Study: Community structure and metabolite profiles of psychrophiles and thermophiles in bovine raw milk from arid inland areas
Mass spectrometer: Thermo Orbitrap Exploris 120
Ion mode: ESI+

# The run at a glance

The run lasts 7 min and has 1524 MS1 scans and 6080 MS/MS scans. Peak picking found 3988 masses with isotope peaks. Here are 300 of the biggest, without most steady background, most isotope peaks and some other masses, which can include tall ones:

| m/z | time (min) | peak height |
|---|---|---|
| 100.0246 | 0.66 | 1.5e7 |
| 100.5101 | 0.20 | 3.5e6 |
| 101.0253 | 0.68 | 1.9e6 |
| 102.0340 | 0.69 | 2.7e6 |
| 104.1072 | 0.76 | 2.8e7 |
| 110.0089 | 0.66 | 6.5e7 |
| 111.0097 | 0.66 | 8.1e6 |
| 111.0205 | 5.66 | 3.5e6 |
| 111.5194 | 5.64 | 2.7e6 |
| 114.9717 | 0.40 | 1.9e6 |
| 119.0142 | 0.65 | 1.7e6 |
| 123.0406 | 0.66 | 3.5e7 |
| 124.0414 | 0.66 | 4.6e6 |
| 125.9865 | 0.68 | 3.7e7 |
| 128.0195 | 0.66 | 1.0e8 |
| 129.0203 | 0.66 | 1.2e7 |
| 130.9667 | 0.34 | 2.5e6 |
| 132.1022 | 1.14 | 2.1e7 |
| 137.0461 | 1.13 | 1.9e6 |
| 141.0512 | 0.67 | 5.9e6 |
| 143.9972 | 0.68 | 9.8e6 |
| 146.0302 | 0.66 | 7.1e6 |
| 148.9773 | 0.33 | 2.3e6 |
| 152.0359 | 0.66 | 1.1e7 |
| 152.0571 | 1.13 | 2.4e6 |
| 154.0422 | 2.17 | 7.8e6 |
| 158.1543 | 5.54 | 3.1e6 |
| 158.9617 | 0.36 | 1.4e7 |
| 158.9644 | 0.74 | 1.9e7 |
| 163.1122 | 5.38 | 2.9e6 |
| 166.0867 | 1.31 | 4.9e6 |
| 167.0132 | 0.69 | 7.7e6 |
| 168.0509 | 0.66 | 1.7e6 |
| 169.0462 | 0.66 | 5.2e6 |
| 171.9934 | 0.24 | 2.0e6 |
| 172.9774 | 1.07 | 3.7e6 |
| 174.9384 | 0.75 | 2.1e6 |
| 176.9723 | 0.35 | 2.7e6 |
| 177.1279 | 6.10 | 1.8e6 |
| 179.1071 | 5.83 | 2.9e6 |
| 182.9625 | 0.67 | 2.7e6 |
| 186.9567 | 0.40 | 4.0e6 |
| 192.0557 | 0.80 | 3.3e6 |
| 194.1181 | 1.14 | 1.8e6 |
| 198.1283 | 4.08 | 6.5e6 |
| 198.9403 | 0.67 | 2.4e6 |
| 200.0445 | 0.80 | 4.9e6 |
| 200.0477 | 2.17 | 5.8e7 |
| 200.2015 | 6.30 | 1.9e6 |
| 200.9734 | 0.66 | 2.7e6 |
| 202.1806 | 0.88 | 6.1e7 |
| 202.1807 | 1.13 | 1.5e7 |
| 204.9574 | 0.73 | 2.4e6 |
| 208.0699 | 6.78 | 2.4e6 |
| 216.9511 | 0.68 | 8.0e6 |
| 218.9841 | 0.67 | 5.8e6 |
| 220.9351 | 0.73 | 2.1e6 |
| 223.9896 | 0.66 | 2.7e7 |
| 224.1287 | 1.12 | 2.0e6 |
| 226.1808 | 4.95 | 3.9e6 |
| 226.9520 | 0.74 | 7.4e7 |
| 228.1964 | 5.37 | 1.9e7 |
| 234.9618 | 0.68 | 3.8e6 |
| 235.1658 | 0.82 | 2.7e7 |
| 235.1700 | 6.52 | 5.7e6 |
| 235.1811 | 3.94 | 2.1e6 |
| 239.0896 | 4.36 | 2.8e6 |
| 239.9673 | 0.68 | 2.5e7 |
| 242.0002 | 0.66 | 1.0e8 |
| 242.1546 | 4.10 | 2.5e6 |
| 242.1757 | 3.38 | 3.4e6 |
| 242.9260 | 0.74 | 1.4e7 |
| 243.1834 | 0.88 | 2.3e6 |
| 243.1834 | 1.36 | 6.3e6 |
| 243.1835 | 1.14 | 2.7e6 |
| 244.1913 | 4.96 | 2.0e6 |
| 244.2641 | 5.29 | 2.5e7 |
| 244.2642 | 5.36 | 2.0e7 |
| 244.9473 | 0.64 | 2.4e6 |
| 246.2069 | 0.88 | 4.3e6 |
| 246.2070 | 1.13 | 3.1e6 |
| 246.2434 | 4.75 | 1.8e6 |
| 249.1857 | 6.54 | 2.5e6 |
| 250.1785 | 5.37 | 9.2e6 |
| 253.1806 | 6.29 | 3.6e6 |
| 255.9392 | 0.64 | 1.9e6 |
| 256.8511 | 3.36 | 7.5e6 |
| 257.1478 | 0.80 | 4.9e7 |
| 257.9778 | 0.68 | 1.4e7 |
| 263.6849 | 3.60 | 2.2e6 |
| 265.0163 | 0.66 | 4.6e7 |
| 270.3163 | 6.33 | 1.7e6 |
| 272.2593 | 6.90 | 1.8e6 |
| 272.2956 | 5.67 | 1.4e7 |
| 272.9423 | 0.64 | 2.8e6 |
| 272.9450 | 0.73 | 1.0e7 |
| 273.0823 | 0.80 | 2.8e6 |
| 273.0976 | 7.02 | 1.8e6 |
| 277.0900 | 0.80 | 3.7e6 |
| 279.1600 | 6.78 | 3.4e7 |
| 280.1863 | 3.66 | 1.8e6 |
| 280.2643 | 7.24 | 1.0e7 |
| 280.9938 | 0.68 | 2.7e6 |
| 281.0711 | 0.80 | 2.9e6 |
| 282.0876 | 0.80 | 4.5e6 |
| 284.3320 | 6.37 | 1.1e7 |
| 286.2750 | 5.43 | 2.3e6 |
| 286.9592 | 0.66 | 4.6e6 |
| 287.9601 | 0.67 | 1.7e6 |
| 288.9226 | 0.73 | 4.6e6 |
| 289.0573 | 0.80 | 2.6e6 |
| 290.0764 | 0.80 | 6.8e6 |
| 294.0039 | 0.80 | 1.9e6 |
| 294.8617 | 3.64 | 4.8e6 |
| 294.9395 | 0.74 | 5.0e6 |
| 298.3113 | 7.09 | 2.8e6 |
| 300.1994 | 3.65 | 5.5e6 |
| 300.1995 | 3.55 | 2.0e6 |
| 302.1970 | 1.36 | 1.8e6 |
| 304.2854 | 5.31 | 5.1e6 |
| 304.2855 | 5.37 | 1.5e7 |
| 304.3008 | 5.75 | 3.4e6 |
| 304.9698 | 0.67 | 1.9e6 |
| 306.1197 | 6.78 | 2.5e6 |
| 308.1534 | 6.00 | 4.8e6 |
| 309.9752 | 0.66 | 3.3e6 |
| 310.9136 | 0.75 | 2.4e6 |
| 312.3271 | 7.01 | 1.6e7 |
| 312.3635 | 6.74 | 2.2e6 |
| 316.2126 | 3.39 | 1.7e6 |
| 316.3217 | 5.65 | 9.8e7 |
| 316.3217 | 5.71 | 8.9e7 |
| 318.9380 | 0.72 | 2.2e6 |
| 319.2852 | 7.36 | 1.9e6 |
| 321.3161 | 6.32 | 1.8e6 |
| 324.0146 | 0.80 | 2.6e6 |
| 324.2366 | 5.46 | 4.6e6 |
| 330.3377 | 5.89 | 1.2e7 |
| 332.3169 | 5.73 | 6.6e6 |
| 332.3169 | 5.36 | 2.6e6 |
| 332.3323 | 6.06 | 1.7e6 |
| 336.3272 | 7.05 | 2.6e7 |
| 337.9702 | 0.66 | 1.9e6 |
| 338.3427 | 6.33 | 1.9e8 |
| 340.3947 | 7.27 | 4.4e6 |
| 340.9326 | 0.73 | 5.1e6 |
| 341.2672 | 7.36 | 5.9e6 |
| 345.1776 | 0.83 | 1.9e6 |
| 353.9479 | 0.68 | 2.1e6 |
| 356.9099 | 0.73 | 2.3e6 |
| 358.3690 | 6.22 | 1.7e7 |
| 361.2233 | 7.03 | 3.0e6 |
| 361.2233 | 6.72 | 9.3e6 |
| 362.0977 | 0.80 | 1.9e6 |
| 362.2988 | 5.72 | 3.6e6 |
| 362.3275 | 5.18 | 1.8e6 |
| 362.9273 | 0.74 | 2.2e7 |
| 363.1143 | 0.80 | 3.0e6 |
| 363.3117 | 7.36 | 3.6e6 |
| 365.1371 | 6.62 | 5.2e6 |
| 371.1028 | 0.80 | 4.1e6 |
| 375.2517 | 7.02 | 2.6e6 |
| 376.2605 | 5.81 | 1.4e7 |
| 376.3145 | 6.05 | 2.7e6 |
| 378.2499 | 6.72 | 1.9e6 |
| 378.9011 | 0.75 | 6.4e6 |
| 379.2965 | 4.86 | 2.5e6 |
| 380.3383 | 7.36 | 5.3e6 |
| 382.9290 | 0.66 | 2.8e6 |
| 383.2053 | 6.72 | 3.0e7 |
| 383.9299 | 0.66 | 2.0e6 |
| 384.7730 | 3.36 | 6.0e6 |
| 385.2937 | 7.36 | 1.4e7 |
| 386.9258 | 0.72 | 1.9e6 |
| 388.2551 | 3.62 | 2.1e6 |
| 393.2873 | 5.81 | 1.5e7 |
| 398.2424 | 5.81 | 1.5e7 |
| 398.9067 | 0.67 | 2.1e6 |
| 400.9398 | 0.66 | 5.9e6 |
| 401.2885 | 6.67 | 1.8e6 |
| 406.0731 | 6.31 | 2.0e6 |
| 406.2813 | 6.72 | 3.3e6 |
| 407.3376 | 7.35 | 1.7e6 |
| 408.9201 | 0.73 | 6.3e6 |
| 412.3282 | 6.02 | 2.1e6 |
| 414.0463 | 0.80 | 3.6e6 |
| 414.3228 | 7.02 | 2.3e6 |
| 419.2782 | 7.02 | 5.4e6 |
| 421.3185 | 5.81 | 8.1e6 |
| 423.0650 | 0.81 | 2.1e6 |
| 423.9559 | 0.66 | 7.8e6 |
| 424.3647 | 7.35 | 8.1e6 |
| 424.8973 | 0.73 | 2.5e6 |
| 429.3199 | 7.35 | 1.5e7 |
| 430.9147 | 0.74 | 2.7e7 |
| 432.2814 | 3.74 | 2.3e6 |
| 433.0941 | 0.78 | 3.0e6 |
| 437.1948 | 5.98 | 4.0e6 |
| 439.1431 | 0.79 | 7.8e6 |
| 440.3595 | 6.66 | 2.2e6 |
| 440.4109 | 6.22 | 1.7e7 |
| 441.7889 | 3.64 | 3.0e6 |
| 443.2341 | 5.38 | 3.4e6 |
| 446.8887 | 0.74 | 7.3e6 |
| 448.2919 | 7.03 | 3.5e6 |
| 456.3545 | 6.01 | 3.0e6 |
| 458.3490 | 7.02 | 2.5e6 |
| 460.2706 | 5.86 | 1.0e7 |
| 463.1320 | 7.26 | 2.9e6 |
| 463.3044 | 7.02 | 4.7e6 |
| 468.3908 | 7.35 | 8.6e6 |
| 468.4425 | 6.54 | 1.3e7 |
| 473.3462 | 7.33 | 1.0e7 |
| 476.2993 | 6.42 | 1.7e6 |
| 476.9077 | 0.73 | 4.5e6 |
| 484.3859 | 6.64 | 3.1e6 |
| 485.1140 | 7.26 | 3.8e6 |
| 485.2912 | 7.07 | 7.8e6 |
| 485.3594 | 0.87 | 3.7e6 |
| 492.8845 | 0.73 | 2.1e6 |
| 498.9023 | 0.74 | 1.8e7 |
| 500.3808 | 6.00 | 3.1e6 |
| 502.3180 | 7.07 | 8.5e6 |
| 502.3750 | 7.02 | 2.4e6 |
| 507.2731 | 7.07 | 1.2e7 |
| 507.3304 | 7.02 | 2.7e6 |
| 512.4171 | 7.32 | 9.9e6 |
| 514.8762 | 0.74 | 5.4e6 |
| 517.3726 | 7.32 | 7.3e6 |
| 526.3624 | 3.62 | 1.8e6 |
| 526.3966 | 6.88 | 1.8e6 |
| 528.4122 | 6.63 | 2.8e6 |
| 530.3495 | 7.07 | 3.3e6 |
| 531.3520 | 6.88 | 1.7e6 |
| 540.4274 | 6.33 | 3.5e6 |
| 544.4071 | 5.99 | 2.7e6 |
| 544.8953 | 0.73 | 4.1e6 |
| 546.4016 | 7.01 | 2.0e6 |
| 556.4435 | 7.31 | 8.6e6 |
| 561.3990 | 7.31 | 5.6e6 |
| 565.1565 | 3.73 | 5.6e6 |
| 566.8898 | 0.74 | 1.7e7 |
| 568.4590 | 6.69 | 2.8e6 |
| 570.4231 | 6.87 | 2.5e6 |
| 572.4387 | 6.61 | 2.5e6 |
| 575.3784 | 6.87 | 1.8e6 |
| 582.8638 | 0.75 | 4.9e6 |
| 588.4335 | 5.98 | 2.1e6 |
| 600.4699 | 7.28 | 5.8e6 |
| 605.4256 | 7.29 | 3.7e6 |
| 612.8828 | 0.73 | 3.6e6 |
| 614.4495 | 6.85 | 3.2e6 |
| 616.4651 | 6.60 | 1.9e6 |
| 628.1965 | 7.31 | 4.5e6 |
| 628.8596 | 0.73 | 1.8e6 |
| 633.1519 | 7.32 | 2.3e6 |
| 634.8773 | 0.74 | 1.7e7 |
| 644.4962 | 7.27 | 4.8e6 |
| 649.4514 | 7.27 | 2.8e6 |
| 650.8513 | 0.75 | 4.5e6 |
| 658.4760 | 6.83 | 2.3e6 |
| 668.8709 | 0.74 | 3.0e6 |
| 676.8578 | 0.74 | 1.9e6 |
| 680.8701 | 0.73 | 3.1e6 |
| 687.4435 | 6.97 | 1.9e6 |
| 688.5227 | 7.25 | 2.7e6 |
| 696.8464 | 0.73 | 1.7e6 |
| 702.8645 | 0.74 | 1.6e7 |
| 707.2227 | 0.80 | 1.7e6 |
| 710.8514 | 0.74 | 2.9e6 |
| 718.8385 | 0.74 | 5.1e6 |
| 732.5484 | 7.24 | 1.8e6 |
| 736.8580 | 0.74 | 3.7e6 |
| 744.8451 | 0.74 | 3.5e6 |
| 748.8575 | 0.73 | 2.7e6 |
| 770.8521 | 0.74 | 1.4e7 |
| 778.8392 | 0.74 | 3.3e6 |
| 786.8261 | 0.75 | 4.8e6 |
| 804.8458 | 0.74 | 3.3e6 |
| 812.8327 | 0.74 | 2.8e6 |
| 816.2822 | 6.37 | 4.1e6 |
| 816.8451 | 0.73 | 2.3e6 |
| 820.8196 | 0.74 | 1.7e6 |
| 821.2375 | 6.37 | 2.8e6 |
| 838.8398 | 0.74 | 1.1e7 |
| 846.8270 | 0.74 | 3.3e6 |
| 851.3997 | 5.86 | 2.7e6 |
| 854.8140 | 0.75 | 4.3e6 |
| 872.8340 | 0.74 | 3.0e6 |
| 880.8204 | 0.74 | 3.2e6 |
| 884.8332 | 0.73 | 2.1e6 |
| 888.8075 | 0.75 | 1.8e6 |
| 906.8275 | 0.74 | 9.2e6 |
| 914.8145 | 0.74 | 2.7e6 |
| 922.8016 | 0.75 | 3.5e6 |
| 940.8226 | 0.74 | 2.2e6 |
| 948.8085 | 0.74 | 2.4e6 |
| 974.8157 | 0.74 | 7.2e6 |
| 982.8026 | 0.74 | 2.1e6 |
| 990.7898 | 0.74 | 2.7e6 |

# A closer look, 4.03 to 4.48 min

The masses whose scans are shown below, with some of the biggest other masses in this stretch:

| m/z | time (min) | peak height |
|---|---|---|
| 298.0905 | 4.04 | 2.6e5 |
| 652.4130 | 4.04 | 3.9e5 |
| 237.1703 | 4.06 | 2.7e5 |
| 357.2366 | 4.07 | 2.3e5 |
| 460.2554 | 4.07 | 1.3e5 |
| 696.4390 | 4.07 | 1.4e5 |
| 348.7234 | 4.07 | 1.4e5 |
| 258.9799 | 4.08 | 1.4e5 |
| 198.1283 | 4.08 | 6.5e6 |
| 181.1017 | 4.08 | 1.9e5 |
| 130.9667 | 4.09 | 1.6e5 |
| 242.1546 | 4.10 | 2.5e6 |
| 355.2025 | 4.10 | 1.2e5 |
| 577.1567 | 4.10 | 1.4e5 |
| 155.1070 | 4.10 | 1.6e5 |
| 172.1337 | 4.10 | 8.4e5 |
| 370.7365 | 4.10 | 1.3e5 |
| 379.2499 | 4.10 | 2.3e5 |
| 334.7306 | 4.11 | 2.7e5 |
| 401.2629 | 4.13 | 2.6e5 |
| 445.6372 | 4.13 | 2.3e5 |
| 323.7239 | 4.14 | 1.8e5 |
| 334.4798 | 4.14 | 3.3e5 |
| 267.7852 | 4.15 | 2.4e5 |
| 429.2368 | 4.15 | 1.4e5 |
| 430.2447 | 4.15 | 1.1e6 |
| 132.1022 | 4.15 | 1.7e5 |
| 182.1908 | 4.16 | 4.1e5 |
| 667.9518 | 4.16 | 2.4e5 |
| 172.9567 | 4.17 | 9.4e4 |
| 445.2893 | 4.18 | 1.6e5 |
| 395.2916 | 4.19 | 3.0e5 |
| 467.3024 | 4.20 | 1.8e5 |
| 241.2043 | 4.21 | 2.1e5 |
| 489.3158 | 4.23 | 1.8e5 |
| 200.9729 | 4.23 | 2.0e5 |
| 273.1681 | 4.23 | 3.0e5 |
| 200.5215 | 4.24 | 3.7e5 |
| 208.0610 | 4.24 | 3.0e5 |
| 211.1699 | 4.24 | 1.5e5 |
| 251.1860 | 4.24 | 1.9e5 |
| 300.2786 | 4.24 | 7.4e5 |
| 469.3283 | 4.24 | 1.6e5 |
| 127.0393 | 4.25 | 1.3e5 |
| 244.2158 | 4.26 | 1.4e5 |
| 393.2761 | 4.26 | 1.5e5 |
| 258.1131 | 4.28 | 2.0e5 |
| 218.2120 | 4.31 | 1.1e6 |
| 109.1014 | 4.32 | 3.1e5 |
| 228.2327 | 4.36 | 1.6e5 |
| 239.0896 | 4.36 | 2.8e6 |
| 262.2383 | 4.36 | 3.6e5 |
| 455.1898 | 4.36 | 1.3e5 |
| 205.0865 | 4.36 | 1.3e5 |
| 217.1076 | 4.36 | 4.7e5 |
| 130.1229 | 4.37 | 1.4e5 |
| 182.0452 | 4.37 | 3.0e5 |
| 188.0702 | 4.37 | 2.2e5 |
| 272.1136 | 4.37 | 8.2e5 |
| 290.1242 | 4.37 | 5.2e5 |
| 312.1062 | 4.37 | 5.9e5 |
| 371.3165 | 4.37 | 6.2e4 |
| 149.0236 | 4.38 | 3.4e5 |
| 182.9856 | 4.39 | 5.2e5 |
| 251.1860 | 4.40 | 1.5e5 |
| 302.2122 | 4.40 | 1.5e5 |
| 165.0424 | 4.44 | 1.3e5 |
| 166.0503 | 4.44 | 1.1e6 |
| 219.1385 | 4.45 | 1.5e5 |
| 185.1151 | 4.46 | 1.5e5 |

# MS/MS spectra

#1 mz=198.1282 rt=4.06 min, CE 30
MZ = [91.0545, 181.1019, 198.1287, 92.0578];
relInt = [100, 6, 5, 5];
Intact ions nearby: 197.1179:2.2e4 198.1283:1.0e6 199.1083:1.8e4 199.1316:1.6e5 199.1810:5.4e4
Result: Composition C14H16N+; not identified further. Estimated probability 1.00. Likely class: Benzene and substituted derivatives.
Peak assignments:
- 91.0545 C7H7+
- 181.1019 C14H13+ (NH3 lost)
- 198.1287 precursor

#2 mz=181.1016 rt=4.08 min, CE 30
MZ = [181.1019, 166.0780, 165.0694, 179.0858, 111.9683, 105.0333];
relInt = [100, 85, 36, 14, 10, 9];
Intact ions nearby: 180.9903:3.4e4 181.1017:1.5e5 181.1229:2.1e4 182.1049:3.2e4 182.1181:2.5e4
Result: Composition C14H13+; not identified further. Estimated probability 1.00.
Peak assignments:
- 165.0694 C13H9+ (CH4 lost)
- 166.0780 C13H10+•
- 181.1019 precursor

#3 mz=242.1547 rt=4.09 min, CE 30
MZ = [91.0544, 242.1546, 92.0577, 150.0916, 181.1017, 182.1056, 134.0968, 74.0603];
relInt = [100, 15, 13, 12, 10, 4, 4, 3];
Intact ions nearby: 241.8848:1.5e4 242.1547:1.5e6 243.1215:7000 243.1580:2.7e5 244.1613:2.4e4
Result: Composition C16H20NO+; not identified further. Estimated probability 1.00. Likely class: Benzene and substituted derivatives.
Peak assignments:
- 91.0544 C7H7+
- 150.0916 C9H12NO+ (C7H8 lost)
- 181.1017 C14H13+ (C2H7NO lost)
- 242.1546 precursor

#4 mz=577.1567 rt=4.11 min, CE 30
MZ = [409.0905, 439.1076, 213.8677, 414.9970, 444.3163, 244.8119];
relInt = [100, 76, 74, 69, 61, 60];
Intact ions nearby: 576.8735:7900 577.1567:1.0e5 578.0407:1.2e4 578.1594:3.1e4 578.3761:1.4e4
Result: Tentative composition C27H29O14+. Some main peaks are unassigned, so the spectrum may be mixed.

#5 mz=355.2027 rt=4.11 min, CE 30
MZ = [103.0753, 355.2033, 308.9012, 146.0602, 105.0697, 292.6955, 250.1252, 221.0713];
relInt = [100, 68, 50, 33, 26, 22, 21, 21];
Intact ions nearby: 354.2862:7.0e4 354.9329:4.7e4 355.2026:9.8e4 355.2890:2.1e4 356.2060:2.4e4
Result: Tentative composition C21H27N2O3+. Estimated probability 0.51. The spectrum may be mixed.
Ranked candidates for C21H23NO3 [M+NH4]+:
- CCC=CCC1C(=O)CCC1CC(=O)Oc1cccc2cccnc12 20%
- something else 80%
Peak assignments:
- 103.0753 C5H11O2+
- 105.0697 C8H9+
- 146.0602 C9H8NO+
- 355.2033 precursor

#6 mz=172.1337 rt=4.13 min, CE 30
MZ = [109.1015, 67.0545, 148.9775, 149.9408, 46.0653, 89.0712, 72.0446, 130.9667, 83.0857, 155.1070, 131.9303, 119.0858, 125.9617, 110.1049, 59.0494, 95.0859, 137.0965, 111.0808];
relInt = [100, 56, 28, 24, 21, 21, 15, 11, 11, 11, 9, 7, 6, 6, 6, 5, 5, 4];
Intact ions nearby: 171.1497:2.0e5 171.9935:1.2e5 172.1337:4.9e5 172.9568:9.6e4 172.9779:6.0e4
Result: Composition C9H18NO2+; not identified further. Estimated probability 1.00.
Peak assignments:
- 59.0494 C3H7O+
- 67.0545 C5H7+
- 83.0857 C6H11+ (C3H7NO2 lost)
- 95.0859 C7H11+ (C2H7NO2 lost)
- 109.1015 C8H13+ (CH5NO2 lost)
- 111.0808 C7H11O+ (C2H7NO lost)
- 119.0858 C9H11+ (2 H2O + NH3 lost)
- 137.0965 C9H13O+ (H2O + NH3 lost)
- 155.1070 C9H15O2+ (NH3 lost)

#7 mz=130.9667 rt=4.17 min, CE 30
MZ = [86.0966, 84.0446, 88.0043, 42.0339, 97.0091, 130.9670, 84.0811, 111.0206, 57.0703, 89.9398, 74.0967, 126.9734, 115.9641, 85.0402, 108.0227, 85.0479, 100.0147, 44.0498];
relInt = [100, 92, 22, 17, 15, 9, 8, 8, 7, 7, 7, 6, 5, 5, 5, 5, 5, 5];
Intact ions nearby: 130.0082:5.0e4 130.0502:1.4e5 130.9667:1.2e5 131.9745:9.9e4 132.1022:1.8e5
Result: No annotation.

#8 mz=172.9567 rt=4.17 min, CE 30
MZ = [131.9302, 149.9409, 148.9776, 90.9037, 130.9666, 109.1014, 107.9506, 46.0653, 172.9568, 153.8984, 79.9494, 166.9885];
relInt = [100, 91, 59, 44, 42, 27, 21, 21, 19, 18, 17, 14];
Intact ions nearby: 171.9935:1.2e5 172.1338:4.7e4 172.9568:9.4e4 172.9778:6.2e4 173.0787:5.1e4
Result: Likely inorganic or metal-containing ion. Estimated probability 0.80. The spectrum may be mixed.

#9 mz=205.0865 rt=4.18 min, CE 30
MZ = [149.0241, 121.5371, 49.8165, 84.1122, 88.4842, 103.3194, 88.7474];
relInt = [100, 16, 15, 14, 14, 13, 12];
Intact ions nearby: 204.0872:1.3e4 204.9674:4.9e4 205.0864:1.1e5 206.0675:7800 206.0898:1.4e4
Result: Composition C12H13O3+; not identified further. This scan alone may not settle the call. Estimated probability 0.98.
Peak assignments:
- 149.0241 C8H5O3+ (C4H8 lost)

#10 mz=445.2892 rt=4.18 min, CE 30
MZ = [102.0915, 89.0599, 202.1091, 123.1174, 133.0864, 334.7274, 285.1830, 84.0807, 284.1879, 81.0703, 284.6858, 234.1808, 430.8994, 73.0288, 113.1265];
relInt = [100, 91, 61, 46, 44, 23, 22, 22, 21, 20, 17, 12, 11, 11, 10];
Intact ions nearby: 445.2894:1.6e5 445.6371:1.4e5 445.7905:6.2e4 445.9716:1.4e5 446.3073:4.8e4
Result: Small ions: 133.0864 C6H13O3+, 123.1174 C9H15+, 102.0915 C5H12NO+, 89.0599 C4H9O2+, 84.0807 C5H10N+, 81.0703 C6H9+, 73.0288 C3H5O2+. The spectrum may be mixed.

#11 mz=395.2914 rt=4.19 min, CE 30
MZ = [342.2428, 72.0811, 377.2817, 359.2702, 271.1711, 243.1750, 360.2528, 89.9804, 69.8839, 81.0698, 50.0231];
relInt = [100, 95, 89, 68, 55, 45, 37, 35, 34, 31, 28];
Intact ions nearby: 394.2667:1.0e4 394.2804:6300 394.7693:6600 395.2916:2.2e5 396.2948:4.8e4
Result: Ion C22H39N2O4+, likely [M+H]+ of C22H38N2O4; structure open. Estimated probability 0.88.
Peak assignments:
- 72.0811 C4H10N+
- 81.0698 C6H9+
- 342.2428 C22H32NO2+ (2 H2O + NH3 lost)
- 359.2702 C22H35N2O2+ (2 H2O lost)
- 377.2817 C22H37N2O3+ (H2O lost)

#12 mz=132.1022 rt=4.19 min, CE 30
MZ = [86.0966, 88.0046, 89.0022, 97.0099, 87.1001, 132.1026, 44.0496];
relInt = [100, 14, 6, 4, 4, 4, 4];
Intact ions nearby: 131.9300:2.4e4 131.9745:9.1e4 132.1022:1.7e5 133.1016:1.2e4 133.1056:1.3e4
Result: Ion C6H14NO2+, likely [M+H]+ of C6H13NO2; structure open. Estimated probability 0.98. Likely class: Carboxylic acids and derivatives.
Ranked candidates for C6H13NO2 [M+H]+:
- Leucine, CC(C)CC(N)C(=O)O 13%
- Isoleucine, CCC(C)C(N)C(=O)O 6%
- Norleucine, CCCCC(N)C(=O)O 4%
- something else 77%
Peak assignments:
- 86.0966 C5H12N+ (CH2O2 lost)
- 132.1026 precursor

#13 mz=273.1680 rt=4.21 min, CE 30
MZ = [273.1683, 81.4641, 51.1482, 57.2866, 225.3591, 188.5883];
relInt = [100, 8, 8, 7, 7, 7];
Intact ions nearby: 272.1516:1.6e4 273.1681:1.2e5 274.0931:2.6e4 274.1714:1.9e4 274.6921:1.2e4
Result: Tentative composition C12H26NaO5+. Another ion of the same compound would help confirm this.

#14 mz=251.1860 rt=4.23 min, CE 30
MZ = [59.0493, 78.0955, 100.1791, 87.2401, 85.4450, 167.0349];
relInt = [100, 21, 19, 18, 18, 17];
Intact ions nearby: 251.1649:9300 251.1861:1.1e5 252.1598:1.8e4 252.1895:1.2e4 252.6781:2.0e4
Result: Tentative composition C12H27O5+. Estimated probability 0.90.
Ranked candidates for C12H26O5 [M+H]+:
- Tetrapropylene glycol, CC(O)COC(C)COC(C)COC(C)CO 40%
- CC(O)COC(C)COCC(C)OCC(C)O 3%
- something else 57%
Peak assignments:
- 59.0493 C3H7O+

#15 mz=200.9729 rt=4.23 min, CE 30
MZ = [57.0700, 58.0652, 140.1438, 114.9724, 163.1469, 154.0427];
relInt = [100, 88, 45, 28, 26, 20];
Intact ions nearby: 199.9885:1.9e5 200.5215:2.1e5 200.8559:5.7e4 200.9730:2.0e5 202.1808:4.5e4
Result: Not annotated. The spectrum may be mixed.

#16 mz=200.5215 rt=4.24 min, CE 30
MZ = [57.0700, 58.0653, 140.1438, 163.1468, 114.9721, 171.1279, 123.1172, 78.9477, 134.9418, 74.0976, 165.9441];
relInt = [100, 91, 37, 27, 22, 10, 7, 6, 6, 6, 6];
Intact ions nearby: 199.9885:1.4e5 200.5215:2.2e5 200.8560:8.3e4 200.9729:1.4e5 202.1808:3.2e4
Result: Not annotated. The spectrum may be mixed.

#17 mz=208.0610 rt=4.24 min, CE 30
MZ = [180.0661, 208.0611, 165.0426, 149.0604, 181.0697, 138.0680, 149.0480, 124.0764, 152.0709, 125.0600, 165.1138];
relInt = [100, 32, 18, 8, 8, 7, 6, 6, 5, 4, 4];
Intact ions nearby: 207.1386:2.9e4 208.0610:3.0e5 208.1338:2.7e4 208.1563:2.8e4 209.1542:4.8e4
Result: Ion C10H10NO4+, likely [M+H]+ of C10H9NO4; structure open. Estimated probability 0.84.
Ranked candidates for C10H9NO4 [M+H]+:
- 4,6-dimethoxy-1H-indole-2,3-dione, COc1cc2c(c(OC)c1)C(=O)C(=O)N2 7%
- 5,7-dimethoxy-1H-indole-2,3-dione, COc1cc(OC)c2c(c1)C(=O)C(=O)N2 4%
- something else 89%
Peak assignments:
- 124.0764 C7H10NO+ (C3O3 lost)
- 149.0604 C9H9O2+ (CHNO2 lost)
- 152.0709 C8H10NO2+ (C2O2 lost)
- 165.0426 C8H7NO3+•
- 180.0661 C9H10NO3+ (CO lost)
- 208.0611 precursor

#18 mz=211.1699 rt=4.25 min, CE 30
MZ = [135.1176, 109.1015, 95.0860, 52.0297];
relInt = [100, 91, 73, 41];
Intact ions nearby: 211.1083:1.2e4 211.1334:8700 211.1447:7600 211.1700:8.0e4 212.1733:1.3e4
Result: Ion C13H23O2+, likely [M+H]+ of C13H22O2; structure open. Estimated probability 0.80.
Ranked candidates for C13H22O2 [M+H]+:
- Bornyl propanoate, CCC(=O)OC1CC2CCC1(C)C2(C)C 22%
- prop-2-enyl 3,7-dimethyloct-6-enoate, C=CCOC(=O)CC(C)CCC=C(C)C 4%
- (4,7,7-trimethyl-2-bicyclo[2.2.1]heptanyl)methyl acetate, CC(=O)OCC1CC2(C)CCC1C2(C)C 3%
- something else 71%
Peak assignments:
- 95.0860 C7H11+
- 109.1015 C8H13+
- 135.1176 C10H15+ (C3H8O2 lost)

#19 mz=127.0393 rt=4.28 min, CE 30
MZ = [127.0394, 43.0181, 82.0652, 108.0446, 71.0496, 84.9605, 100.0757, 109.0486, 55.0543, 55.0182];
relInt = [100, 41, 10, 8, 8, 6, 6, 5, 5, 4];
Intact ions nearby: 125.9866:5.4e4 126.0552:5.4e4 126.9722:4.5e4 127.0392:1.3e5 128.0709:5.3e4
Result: Composition C6H7O3+; not identified further. Estimated probability 0.97. Likely class: Pyrans.
Peak assignments:
- 43.0181 C2H3O+ (C4H4O2 lost)
- 55.0182 C3H3O+ (C3H4O2 lost)
- 55.0543 C4H7+ (C2O3 lost)
- 71.0496 C4H7O+ (C2O2 lost)
- 127.0394 precursor

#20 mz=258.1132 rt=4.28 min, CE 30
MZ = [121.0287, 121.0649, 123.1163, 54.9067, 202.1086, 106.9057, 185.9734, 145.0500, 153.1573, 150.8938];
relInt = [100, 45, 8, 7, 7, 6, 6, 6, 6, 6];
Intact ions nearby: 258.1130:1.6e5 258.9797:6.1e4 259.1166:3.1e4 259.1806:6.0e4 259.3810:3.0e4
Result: Tentative formulas, best first: C15H16NO3+, score 0.88. If right, neutral C15H15NO3, [M+H]+. Assuming C15H16NO3+: assigned ions: 121.0649 C8H9O+, 121.0287 C7H5O2+.

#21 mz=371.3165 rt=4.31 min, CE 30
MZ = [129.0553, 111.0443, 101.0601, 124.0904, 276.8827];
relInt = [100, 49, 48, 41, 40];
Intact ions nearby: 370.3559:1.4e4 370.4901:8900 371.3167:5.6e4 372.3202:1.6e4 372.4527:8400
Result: Composition C22H43O4+; not identified further. Estimated probability 0.98.
Peak assignments:
- 101.0601 C5H9O2+
- 111.0443 C6H7O2+
- 129.0553 C6H9O3+

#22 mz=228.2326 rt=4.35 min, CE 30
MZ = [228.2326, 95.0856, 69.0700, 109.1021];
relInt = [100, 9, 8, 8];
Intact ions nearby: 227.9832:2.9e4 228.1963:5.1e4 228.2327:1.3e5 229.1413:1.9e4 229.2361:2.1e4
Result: Composition C14H30NO+; not identified further. Estimated probability 0.99.
Peak assignments:
- 69.0700 C5H9+
- 95.0856 C7H11+
- 109.1021 C8H13+
- 228.2326 precursor

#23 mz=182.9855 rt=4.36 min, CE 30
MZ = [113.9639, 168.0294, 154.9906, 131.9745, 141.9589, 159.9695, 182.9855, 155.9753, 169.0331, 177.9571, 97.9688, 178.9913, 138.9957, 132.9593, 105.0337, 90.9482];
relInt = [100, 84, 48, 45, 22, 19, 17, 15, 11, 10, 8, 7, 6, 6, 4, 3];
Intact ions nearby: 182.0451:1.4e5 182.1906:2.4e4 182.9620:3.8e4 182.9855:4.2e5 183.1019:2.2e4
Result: Precursor loses HCN to 155.9753, CO to 154.9906.

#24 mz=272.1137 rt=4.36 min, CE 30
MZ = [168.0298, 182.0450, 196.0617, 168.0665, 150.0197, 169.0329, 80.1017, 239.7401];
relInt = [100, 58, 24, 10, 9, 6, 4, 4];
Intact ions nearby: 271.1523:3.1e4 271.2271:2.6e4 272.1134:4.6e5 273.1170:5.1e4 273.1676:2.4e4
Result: Ion C12H18NO6+, likely [M+H]+ of C12H17NO6; structure open. Estimated probability 0.90.
Peak assignments:
- 168.0298 C7H6NO4+
- 168.0665 C8H10NO3+
- 182.0450 C8H8NO4+ (C4H10O2 lost)
- 196.0617 C9H10NO4+ (C3H8O2 lost)

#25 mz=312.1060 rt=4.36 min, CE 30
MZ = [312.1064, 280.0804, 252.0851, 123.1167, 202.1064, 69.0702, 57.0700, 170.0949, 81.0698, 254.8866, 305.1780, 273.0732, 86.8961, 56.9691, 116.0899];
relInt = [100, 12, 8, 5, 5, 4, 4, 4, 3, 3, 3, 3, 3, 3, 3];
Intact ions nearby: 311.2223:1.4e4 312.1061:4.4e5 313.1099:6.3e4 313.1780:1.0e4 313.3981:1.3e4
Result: Precursor loses CH4O to 280.0804, C2H4O2 to 252.0851. Tentative formulas, best first: C12H19NNaO7+, score 0.60. If right, neutral C12H19NO7, [M+Na]+. Assuming C12H19NNaO7+: peaks explained: 280.0804 C11H15NNaO6+, 252.0851 C10H15NNaO5+, 170.0949 C10H13NNa+, 123.1167 C9H15+, 81.0698 C6H9+, 69.0702 C5H9+, 57.0700 C4H9+.

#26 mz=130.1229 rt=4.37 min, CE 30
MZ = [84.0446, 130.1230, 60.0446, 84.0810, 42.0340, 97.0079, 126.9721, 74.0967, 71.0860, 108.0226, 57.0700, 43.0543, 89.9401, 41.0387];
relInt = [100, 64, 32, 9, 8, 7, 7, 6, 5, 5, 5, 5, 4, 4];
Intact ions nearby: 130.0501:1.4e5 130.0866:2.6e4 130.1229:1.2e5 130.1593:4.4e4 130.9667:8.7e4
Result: Ion C7H16NO+, likely [M+H]+ of C7H15NO; structure open. The spectrum may be mixed.

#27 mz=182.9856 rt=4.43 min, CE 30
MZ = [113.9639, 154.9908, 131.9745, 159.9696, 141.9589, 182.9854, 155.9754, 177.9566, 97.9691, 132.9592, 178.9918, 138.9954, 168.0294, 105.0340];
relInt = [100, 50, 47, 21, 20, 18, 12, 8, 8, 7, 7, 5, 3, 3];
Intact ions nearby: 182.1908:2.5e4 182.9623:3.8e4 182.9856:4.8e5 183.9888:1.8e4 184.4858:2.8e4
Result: Likely inorganic or metal-containing ion. Estimated probability 0.80.

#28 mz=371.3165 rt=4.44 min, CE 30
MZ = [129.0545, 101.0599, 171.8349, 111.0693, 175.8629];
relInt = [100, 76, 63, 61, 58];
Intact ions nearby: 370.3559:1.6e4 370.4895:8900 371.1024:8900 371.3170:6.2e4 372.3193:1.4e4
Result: Composition C22H43O4+; not identified further. Some main peaks are unassigned, so the spectrum may be mixed.

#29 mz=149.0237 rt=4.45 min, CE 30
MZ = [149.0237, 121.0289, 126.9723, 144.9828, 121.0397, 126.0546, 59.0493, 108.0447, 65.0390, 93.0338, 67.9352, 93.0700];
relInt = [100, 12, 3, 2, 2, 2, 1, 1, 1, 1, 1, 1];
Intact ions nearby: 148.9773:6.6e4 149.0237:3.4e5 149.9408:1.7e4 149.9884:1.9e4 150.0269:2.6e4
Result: Composition C8H5O3+; not identified further. Estimated probability 1.00.
Peak assignments:
- 65.0390 C5H5+ (C3O3 lost)
- 93.0338 C6H5O+ (C2O2 lost)
- 121.0289 C7H5O2+ (CO lost)
- 149.0237 precursor

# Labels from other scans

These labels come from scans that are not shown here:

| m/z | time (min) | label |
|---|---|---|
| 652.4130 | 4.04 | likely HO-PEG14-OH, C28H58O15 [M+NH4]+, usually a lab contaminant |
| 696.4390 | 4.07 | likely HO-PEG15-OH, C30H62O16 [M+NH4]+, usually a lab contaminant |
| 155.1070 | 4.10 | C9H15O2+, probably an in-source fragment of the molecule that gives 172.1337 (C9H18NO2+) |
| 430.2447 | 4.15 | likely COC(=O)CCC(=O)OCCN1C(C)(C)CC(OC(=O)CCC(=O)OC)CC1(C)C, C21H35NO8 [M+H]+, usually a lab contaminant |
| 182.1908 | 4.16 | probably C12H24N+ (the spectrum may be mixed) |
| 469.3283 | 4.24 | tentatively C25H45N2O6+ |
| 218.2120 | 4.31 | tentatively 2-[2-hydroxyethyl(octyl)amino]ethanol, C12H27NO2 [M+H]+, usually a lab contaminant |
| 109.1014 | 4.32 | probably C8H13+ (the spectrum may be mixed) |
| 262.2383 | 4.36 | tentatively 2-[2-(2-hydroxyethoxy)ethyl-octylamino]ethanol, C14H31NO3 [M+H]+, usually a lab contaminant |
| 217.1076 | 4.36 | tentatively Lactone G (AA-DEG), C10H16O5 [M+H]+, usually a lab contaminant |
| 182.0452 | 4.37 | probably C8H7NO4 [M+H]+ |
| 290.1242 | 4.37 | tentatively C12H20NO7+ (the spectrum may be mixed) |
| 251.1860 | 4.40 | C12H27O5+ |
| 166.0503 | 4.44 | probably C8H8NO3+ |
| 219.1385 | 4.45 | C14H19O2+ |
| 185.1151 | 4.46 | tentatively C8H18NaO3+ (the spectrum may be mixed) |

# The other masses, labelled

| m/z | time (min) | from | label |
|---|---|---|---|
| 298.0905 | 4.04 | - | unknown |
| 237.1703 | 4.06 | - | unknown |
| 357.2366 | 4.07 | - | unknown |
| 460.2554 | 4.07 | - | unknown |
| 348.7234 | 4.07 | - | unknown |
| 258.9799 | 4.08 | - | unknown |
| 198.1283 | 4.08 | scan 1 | C14H16N+ |
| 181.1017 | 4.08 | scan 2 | C14H13+ |
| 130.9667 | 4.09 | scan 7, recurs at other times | unknown (perhaps background, or a peak's tail) |
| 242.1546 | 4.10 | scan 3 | C16H20NO+ |
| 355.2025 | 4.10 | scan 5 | tentatively C21H27N2O3+ (the spectrum may be mixed) |
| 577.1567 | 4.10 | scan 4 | tentatively C27H29O14+ (the spectrum may be mixed) |
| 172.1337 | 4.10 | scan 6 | C9H18NO2+ |
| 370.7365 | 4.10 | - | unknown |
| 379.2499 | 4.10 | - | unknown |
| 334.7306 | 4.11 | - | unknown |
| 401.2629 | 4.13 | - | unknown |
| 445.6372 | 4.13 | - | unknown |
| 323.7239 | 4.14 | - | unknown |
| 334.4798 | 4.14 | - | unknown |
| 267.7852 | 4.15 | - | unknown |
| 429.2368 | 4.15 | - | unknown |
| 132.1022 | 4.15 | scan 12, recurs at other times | probably C6H13NO2 [M+H]+ (perhaps background, or a peak's tail) |
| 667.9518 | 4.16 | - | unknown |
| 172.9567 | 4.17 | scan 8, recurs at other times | probably an inorganic or metal-containing ion (perhaps background, or a peak's tail) |
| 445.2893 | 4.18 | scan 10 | unknown |
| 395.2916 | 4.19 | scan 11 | probably C22H38N2O4 [M+H]+ |
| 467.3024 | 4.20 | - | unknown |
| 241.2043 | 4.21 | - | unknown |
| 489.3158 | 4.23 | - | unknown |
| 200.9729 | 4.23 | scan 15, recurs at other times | unknown (perhaps background, or a peak's tail) |
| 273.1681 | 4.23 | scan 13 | tentatively C12H26NaO5+ |
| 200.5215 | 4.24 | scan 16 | unknown |
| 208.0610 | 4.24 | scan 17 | probably C10H9NO4 [M+H]+ |
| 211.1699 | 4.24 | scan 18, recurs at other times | probably C13H22O2 [M+H]+ (perhaps background, or a peak's tail) |
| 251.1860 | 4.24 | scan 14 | tentatively C12H27O5+ |
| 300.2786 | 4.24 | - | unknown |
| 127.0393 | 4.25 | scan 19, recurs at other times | C6H7O3+ (perhaps background, or a peak's tail) |
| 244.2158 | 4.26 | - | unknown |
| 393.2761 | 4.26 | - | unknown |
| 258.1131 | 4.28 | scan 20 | unknown |
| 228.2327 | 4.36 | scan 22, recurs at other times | C14H30NO+ (perhaps background, or a peak's tail) |
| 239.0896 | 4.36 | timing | probably [M+Na]+ of the molecule that gives 217.1076 (tentatively Lactone G (AA-DEG)), usually a lab contaminant |
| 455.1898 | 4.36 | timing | probably [2M+Na]+ of the molecule that gives 217.1076 (tentatively Lactone G (AA-DEG)), usually a lab contaminant |
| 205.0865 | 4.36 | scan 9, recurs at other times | probably C12H13O3+ (perhaps background, or a peak's tail) |
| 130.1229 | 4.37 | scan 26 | probably C7H15NO [M+H]+ (the spectrum may be mixed) |
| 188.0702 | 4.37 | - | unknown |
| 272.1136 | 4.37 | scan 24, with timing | probably [M+H-H2O]+ of the molecule that gives 290.1242 (tentatively C12H19NO7) |
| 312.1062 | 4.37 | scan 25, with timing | probably [M+Na]+ of the molecule that gives 290.1242 (tentatively C12H19NO7) |
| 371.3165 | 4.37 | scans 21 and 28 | C22H43O4+ |
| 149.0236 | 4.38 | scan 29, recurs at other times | C8H5O3+ (perhaps background, or a peak's tail) |
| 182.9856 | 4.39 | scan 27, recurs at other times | probably an inorganic or metal-containing ion (perhaps background, or a peak's tail) |
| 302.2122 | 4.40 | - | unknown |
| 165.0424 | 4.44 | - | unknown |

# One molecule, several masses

- At 4.36 min, 3 masses probably come from one molecule, tentatively Lactone G (AA-DEG) (C10H16O5), usually a lab contaminant: 217.1076 [M+H]+, 239.0896 [M+Na]+ and 455.1898 [2M+Na]+.
- At 4.37 min, 3 masses probably come from one molecule, C12H19NO7: 290.1242 [M+H]+, 312.1062 [M+Na]+ and 272.1136 [M+H-H2O]+.